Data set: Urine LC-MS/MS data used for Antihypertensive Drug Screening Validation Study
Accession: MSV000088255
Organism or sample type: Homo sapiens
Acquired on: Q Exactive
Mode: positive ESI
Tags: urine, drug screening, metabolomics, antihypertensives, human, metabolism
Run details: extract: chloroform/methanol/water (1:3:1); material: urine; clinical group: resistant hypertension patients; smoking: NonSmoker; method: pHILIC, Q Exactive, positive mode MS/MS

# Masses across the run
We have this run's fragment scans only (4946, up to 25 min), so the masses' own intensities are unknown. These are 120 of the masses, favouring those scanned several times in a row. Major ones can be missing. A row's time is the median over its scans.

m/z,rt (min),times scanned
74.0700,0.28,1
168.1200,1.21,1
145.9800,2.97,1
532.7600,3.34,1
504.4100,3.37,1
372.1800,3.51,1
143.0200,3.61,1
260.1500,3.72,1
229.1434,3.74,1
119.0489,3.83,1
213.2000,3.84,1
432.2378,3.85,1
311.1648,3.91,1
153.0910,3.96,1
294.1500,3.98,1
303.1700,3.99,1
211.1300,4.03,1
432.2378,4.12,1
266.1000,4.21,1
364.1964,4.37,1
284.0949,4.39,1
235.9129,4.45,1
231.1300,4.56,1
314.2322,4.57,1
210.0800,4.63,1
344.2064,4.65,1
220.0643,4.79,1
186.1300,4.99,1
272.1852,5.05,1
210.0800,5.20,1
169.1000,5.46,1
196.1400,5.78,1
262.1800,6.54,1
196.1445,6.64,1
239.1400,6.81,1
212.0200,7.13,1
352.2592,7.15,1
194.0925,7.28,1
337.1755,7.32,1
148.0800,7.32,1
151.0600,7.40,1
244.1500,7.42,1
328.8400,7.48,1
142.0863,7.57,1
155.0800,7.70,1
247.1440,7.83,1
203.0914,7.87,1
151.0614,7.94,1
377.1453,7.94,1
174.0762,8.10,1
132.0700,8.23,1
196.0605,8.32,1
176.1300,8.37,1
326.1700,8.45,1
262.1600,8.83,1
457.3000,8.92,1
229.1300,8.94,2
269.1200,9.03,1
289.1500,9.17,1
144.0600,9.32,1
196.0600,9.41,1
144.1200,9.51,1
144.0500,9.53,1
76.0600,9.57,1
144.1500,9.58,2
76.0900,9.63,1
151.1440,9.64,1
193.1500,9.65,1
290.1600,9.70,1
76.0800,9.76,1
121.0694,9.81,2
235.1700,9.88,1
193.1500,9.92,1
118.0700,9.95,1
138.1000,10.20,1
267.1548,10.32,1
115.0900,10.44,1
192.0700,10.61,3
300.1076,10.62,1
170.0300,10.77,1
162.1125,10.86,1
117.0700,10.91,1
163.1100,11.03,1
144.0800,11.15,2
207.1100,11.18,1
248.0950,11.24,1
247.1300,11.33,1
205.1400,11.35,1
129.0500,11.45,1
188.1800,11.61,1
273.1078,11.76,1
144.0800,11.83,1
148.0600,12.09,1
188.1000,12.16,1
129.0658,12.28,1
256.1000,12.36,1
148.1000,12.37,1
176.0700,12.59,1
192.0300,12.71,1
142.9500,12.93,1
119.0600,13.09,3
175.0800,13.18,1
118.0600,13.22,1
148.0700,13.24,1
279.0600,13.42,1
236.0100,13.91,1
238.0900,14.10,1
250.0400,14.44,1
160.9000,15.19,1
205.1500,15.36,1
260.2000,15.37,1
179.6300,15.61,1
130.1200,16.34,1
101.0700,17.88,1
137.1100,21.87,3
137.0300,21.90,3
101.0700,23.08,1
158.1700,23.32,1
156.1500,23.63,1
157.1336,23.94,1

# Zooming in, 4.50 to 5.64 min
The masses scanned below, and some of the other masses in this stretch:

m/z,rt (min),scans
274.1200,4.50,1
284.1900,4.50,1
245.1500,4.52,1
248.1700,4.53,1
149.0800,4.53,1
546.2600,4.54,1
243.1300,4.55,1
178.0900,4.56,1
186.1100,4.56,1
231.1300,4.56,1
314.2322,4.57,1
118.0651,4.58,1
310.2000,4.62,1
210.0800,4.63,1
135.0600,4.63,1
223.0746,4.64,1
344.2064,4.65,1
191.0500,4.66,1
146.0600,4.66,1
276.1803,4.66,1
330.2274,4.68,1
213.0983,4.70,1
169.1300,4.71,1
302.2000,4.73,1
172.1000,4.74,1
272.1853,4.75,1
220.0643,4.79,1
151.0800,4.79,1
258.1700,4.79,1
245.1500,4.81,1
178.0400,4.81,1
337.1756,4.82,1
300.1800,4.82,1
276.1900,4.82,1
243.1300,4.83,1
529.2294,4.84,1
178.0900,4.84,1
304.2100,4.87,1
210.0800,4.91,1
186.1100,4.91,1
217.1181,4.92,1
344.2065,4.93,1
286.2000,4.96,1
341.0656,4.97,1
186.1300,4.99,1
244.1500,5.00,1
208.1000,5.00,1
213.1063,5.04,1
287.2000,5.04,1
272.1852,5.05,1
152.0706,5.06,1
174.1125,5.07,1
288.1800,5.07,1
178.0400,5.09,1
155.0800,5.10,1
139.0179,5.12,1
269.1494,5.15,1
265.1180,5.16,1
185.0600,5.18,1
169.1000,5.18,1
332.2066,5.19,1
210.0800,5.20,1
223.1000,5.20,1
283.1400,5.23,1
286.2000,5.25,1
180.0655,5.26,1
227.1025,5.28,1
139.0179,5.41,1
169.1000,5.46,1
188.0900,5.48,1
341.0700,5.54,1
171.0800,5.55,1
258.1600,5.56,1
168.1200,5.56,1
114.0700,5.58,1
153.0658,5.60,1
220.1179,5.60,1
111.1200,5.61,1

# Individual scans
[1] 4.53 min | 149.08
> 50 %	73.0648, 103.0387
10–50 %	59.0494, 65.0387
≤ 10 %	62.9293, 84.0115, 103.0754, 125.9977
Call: By mass alone: 103.0387 C4H7O3+, 73.0648 C4H9O+, 59.0494 C3H7O+.

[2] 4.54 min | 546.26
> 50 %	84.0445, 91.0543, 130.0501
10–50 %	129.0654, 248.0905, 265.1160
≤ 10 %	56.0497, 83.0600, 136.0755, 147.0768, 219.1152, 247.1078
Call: By mass alone: 147.0768 C5H11N2O3+, 136.0755 C8H10NO+, 130.0501 C5H8NO3+, 129.0654 C5H9N2O2+, 91.0543 C7H7+, 84.0445 C4H6NO+, 83.0600 C4H7N2+. Often a marker: 91.0543 (benzyl or tropylium), 84.0445 (glutamate or glutamine fragment); isomers are possible.

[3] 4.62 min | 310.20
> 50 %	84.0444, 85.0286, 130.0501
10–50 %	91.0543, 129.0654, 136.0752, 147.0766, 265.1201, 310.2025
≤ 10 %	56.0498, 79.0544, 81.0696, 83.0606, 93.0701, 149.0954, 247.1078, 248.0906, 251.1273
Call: [M+H]+ of CAR 10:3, C17H27NO4 (rule-based lipid annotation). The chain is known only by its carbons and double bonds.
Fragment ions: 310.2025 precursor; 251.1273 C14H19O4+ (loss of C3H9N); 136.0752 C8H10NO+ (loss of C9H18O3); 130.0501 C5H8NO3+ (loss of C12H20O); 93.0701 C7H9+; 91.0543 C7H7+; 85.0286 C4H5O2+; 84.0444 C4H6NO+; 79.0544 C6H7+; 56.0498 C3H6N+

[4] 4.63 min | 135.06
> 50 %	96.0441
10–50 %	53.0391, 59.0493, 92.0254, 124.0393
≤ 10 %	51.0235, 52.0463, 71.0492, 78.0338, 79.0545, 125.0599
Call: By mass alone: 71.0492 C4H7O+, 59.0493 C3H7O+.

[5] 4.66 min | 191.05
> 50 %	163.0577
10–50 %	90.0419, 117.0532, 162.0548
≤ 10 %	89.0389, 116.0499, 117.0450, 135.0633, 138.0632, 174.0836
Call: By mass alone: 116.0499 C8H6N+.

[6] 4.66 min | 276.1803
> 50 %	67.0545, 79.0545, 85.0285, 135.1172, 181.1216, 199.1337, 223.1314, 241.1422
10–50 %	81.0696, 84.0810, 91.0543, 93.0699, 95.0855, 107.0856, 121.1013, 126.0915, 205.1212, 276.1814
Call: [M+H]+ of CAR 6:0;O, C13H25NO5 (rule-based lipid annotation).
Fragment ions: 276.1814 precursor; 199.1337 C11H19O3+ (loss of C2H7NO2); 181.1216 C11H17O2+; 135.1172 C10H15+; 126.0915 C7H12NO+ (loss of C6H14O4); 121.1013 C9H13+; 107.0856 C8H11+; 95.0855 C7H11+ (loss of C6H15NO5); 93.0699 C7H9+; 91.0543 C7H7+; 85.0285 C4H5O2+ (loss of C9H21NO3); 84.0810 C5H10N+ (loss of C8H16O5); 81.0696 C6H9+ (loss of C7H17NO5); 79.0545 C6H7+; 67.0545 C5H7+

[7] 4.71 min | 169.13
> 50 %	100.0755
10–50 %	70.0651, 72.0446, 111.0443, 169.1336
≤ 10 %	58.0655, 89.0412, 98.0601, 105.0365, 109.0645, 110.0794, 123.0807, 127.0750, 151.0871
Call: No annotation.

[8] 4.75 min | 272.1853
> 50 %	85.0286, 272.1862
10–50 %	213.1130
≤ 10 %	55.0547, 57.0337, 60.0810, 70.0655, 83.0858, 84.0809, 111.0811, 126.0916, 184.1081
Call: CAR 7:1, C14H25NO4, [M+H]+; acylcarnitine by its class-specific fragments.
Fragment ions: 272.1862 precursor; 213.1130 C11H17O4+ (loss of C3H9N); 85.0286 C4H5O2+ (loss of C10H21NO2); 84.0809 C5H10N+ (loss of C9H16O4); 83.0858 C6H11+ (loss of C8H15NO4); 60.0810 C3H10N+; 55.0547 C4H7+

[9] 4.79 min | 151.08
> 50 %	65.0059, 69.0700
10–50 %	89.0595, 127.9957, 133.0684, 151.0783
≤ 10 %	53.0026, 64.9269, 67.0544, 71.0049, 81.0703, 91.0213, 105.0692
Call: By mass alone: 89.0595 C4H9O2+. Often a marker: 89.0595 (polyethylene glycol unit); isomers are possible.

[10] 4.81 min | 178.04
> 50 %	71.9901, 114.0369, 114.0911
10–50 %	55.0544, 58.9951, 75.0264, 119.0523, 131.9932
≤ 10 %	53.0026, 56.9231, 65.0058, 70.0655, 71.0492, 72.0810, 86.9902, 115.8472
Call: Not annotated.

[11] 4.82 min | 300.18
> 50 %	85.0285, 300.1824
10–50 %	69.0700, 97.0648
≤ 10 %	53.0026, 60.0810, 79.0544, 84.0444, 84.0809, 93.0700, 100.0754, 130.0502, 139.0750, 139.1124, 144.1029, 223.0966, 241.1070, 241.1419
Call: [M+H]+ of CAR 8:2;O, C15H25NO5 (rule-based lipid annotation).
Fragment ions: 300.1824 precursor; 223.0966 C12H15O4+; 139.1124 C9H15O+ (loss of C6H11NO4); 139.0750 C8H11O2+ (loss of C7H15NO3); 97.0648 C6H9O+; 93.0700 C7H9+; 85.0285 C4H5O2+; 84.0444 C4H6NO+; 69.0700 C5H9+; 60.0810 C3H10N+; 53.0026 C3HO+

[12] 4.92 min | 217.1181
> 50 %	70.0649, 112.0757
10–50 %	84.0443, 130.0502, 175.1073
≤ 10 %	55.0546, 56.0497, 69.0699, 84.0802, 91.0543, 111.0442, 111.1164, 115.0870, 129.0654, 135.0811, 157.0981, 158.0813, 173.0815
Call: [M+H]+ of C9H16N2O4. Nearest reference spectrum 2,5-Bis(acetylamino)pentanoic acid, CC(=O)NCCCC(NC(C)=O)C(=O)O; the fit is partial, so an isomer is as likely. Class: Organic acids and derivatives > Carboxylic acids and derivatives.
Fragment ions: 175.1073 C7H15N2O3+ (loss of C2H2O); 173.0815 C8H13O4+ (loss of CH4N2); 158.0813 C7H12NO3+ (loss of C2H5NO); 130.0502 C5H8NO3+ (loss of C4H9NO); 129.0654 C5H9N2O2+ (loss of C4H8O2); 115.0870 C5H11N2O+ (loss of C4H6O3); 112.0757 C6H10NO+ (loss of C3H7NO3); 111.0442 C6H7O2+ (loss of C3H10N2O2); 91.0543 C7H7+; 84.0802 C5H10N+ (loss of C4H7NO4); 70.0649 C4H8N+ (loss of C5H9NO4); 56.0497 C3H6N+ (loss of C6H11NO4)

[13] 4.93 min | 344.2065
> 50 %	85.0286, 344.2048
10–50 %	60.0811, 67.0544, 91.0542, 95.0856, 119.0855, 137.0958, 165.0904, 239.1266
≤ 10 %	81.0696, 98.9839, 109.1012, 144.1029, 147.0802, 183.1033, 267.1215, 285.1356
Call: Level 3: CAR 10:2;O2 | C17H29NO6 | [M+H]+.
Fragment ions: 344.2048 precursor; 165.0904 C10H13O2+ (loss of C7H17NO4); 147.0802 C10H11O+; 137.0958 C9H13O+; 119.0855 C9H11+; 95.0856 C7H11+; 91.0542 C7H7+; 85.0286 C4H5O2+; 81.0696 C6H9+; 67.0544 C5H7+; 60.0811 C3H10N+

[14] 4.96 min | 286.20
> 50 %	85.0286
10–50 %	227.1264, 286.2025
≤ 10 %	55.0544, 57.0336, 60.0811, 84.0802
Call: C15H27NO4, seen as [M+H]+: CAR 8:1. (acylcarnitine).
Fragment ions: 286.2025 precursor; 85.0286 C4H5O2+; 60.0811 C3H10N+; 55.0544 C4H7+

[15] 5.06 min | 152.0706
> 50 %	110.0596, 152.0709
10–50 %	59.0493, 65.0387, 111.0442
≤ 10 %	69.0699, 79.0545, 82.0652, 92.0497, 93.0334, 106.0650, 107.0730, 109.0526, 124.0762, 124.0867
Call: [M+H]+, C8H9NO2, CC(=O)Nc1ccccc1O, 2-Acetamidophenol [level 2] The isomer Acetaminophen (CC(=O)Nc1ccc(O)cc1) fits about as well. (Benzenoids > Benzene and substituted derivatives).
Fragment ions: 152.0709 precursor; 111.0442 C6H7O2+ (loss of C2H3N); 110.0596 C6H8NO+ (loss of C2H2O); 93.0334 C6H5O+ (loss of C2H5NO); 92.0497 C6H6N+ (loss of C2H4O2); 82.0652 C5H8N+ (loss of C3H2O2); 65.0387 C5H5+ (loss of C3H5NO2)

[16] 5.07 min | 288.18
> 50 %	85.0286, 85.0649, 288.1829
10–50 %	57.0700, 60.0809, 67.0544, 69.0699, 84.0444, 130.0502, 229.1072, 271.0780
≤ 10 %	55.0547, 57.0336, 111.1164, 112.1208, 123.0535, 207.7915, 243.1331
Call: [M+H]+ of CAR 7:1;O, C14H25NO5 (rule-based lipid annotation).
Fragment ions: 288.1829 precursor; 229.1072 C11H17O5+ (loss of C3H9N); 130.0502 C5H8NO3+ (loss of C9H18O2); 111.1164 C8H15+ (loss of C6H11NO5); 85.0649 C5H9O+; 85.0286 C4H5O2+; 84.0444 C4H6NO+; 69.0699 C5H9+; 67.0544 C5H7+; 60.0809 C3H10N+; 57.0700 C4H9+; 57.0336 C3H5O+; 55.0547 C4H7+

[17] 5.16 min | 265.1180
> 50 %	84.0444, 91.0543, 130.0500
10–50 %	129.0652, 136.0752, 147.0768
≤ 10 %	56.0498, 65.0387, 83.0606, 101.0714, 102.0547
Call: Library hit: Phenylacetylglutamine; C13H16N2O4; [M+H]+; c1cccc(CC(=O)NC(CCC(N)=O)C(=O)O)c1. (Organic acids and derivatives / Carboxylic acids and derivatives).
Fragment ions: 147.0768 C5H11N2O3+ (piece *NC(CCC(N)=O)C(=O)O); 136.0752 C8H10NO+ (piece *NC(=O)Cc1ccccc1); 130.0500 C5H8NO3+ (piece *C(CCC(N)=O)C(=O)O); 129.0652 C5H9N2O2+ (loss of C8H8O2); 102.0547 C4H8NO2+ (loss of C9H9NO2); 101.0714 C4H9N2O+ (loss of C9H8O3); 91.0543 C7H7+ benzyl/tropylium; 84.0444 C4H6NO+ (loss of C9H11NO3); 83.0606 C4H7N2+ (loss of C9H10O4); 56.0498 C3H6N+

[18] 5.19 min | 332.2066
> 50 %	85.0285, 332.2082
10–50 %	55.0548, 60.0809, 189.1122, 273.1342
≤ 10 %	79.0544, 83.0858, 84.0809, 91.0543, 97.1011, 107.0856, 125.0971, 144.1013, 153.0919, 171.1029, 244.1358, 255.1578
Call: Level 3: CAR 9:1;O2 | C16H29NO6 | [M+H]+.
Fragment ions: 332.2082 precursor; 273.1342 C13H21O6+ (loss of C3H9N); 189.1122 C9H17O4+ (loss of C7H13NO2); 97.1011 C7H13+; 85.0285 C4H5O2+; 83.0858 C6H11+; 60.0809 C3H10N+; 55.0548 C4H7+

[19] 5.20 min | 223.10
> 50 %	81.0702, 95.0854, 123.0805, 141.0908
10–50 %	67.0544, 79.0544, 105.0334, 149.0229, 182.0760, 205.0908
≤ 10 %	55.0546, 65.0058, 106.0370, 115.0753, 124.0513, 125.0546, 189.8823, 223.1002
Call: By mass alone: 95.0854 C7H11+, 81.0702 C6H9+, 79.0544 C6H7+, 67.0544 C5H7+.

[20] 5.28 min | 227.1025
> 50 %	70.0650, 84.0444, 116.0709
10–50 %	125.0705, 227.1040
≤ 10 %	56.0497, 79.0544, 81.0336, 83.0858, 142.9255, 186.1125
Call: [M+H]+ of C10H14N2O4. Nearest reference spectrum PyroGlu-Pro, O=C1CCC(C(=O)N2CCCC2C(=O)O)N1; the fit is partial, so an isomer is as likely. Belongs to Carboxylic acids and derivatives.
Fragment ions: 227.1040 precursor; 125.0705 C6H9N2O+ (loss of C4H6O3); 116.0709 C5H10NO2+ (loss of C5H5NO2); 84.0444 C4H6NO+ (loss of C6H9NO3); 70.0650 C4H8N+ (loss of C6H7NO4); 56.0497 C3H6N+ (loss of C7H9NO4)

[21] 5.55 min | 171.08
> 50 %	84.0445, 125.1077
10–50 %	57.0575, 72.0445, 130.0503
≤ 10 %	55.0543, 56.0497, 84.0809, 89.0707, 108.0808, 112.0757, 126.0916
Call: By mass alone: 108.0808 C7H10N+, 55.0543 C4H7+.

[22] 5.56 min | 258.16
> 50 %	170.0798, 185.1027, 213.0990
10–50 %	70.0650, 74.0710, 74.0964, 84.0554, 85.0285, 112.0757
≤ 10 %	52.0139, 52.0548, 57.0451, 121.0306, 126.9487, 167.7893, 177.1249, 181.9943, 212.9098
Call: By mass alone: 112.0757 C6H10NO+, 84.0554 C3H6N3+, 74.0964 C4H12N+, 74.0710 C2H8N3+, 70.0650 C4H8N+, 57.0451 C2H5N2+. Often a marker: 70.0650 (proline immonium); isomers are possible.

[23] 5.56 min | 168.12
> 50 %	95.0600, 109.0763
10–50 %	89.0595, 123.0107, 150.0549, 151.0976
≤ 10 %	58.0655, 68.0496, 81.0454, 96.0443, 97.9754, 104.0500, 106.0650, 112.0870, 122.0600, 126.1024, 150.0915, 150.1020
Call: Unknown.

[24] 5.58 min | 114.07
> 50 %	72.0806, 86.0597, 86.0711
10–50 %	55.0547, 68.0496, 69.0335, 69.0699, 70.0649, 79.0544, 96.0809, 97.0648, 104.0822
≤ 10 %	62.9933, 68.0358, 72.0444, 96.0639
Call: Unknown.

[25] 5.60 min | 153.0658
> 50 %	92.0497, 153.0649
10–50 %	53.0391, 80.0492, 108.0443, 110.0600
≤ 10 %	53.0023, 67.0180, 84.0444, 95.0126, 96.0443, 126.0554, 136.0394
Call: C7H8N2O2, [M+H]+: Cn1ccc(=O)c(C(=N)O)c1 or an isomer (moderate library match). Class: Pyridines and derivatives.
Fragment ions: 153.0649 precursor; 136.0394 C7H6NO2+ (loss of NH3); 108.0443 C6H6NO+ (loss of CH3NO); 95.0126 C5H3O2+ (loss of C2H6N2); 92.0497 C6H6N+ (loss of CH3NO2); 84.0444 C4H6NO+ (loss of C3H3NO); 80.0492 C5H6N+ (loss of C2H3NO2); 67.0180 C4H3O+ (loss of C3H6N2O); 53.0391 C4H5+ (loss of C3H4N2O2); 53.0023 C3HO+ (loss of C4H8N2O)

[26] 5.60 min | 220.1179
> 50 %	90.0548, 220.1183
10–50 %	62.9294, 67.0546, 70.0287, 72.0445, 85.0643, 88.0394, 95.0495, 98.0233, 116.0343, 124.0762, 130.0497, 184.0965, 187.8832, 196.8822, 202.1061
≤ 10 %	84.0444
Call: By mass alone: 130.0497 C5H8NO3+, 116.0343 C4H6NO3+, 90.0548 C3H8NO2+, 88.0394 C3H6NO2+, 85.0643 C5H9O+, 84.0444 C4H6NO+, 72.0445 C3H6NO+, 70.0287 C3H4NO+, 67.0546 C5H7+.

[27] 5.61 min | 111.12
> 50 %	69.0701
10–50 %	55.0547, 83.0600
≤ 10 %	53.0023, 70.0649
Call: Unknown.

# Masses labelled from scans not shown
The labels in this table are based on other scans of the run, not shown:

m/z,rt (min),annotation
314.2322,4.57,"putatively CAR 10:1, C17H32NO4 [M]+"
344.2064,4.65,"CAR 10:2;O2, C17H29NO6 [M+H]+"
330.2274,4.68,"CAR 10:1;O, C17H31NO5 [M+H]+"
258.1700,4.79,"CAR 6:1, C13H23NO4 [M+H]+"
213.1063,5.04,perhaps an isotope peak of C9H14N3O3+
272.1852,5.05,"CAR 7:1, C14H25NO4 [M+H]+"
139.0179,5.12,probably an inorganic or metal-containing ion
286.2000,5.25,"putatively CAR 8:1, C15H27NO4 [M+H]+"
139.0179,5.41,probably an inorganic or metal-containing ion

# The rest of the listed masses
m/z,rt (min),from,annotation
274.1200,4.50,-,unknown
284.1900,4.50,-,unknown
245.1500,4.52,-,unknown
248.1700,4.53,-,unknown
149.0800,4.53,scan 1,unknown
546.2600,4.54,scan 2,unknown
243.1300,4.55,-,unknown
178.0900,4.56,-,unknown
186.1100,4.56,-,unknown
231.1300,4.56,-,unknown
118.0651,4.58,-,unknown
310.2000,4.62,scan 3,"CAR 10:3, C17H27NO4 [M+H]+"
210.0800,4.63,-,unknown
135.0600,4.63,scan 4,unknown
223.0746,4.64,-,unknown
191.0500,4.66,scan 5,unknown
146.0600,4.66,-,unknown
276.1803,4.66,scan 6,"CAR 6:0;O, C13H25NO5 [M+H]+"
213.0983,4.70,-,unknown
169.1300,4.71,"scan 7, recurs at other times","unknown (perhaps background, or a peak's tail)"
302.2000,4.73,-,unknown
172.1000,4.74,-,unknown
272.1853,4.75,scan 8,"CAR 7:1, C14H25NO4 [M+H]+"
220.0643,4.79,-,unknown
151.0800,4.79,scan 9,unknown
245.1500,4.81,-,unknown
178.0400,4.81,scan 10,unknown
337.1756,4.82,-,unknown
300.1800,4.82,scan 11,"CAR 8:2;O, C15H25NO5 [M+H]+"
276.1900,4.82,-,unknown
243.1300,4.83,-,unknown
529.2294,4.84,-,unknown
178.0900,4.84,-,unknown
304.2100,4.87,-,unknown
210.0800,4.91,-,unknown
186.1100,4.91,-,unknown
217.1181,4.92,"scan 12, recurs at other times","tentatively 2,5-Bis(acetylamino)pentanoic acid or an isomer, C9H16N2O4 [M+H]+ (perhaps background, or a peak's tail)"
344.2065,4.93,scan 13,"CAR 10:2;O2, C17H29NO6 [M+H]+"
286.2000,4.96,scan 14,"putatively CAR 8:1, C15H27NO4 [M+H]+"
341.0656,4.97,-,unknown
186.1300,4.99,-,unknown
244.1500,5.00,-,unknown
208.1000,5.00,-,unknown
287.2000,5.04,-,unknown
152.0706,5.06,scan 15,"putatively 2-Acetamidophenol or an isomer, C8H9NO2 [M+H]+"
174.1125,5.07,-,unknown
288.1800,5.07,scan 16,"CAR 7:1;O, C14H25NO5 [M+H]+"
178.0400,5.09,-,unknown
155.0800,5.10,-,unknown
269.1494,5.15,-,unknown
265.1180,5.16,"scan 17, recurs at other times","putatively Phenylacetylglutamine, C13H16N2O4 [M+H]+ (perhaps background, or a peak's tail)"
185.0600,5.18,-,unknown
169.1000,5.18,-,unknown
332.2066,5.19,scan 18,"CAR 9:1;O2, C16H29NO6 [M+H]+"
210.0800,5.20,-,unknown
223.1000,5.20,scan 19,unknown
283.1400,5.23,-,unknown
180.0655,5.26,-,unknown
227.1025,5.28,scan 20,"tentatively PyroGlu-Pro or an isomer, C10H14N2O4 [M+H]+"
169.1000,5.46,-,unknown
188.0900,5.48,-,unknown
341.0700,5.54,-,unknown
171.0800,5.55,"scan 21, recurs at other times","unknown (perhaps background, or a peak's tail)"
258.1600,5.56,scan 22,unknown
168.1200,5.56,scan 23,unknown
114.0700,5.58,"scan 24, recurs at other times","unknown (perhaps background, or a peak's tail)"
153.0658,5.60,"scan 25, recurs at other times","tentatively Cn1ccc(=O)c(C(=N)O)c1 or an isomer, C7H8N2O2 [M+H]+ (perhaps background, or a peak's tail)"
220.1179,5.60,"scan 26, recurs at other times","unknown (perhaps background, or a peak's tail)"
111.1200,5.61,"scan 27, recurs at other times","unknown (perhaps background, or a peak's tail)"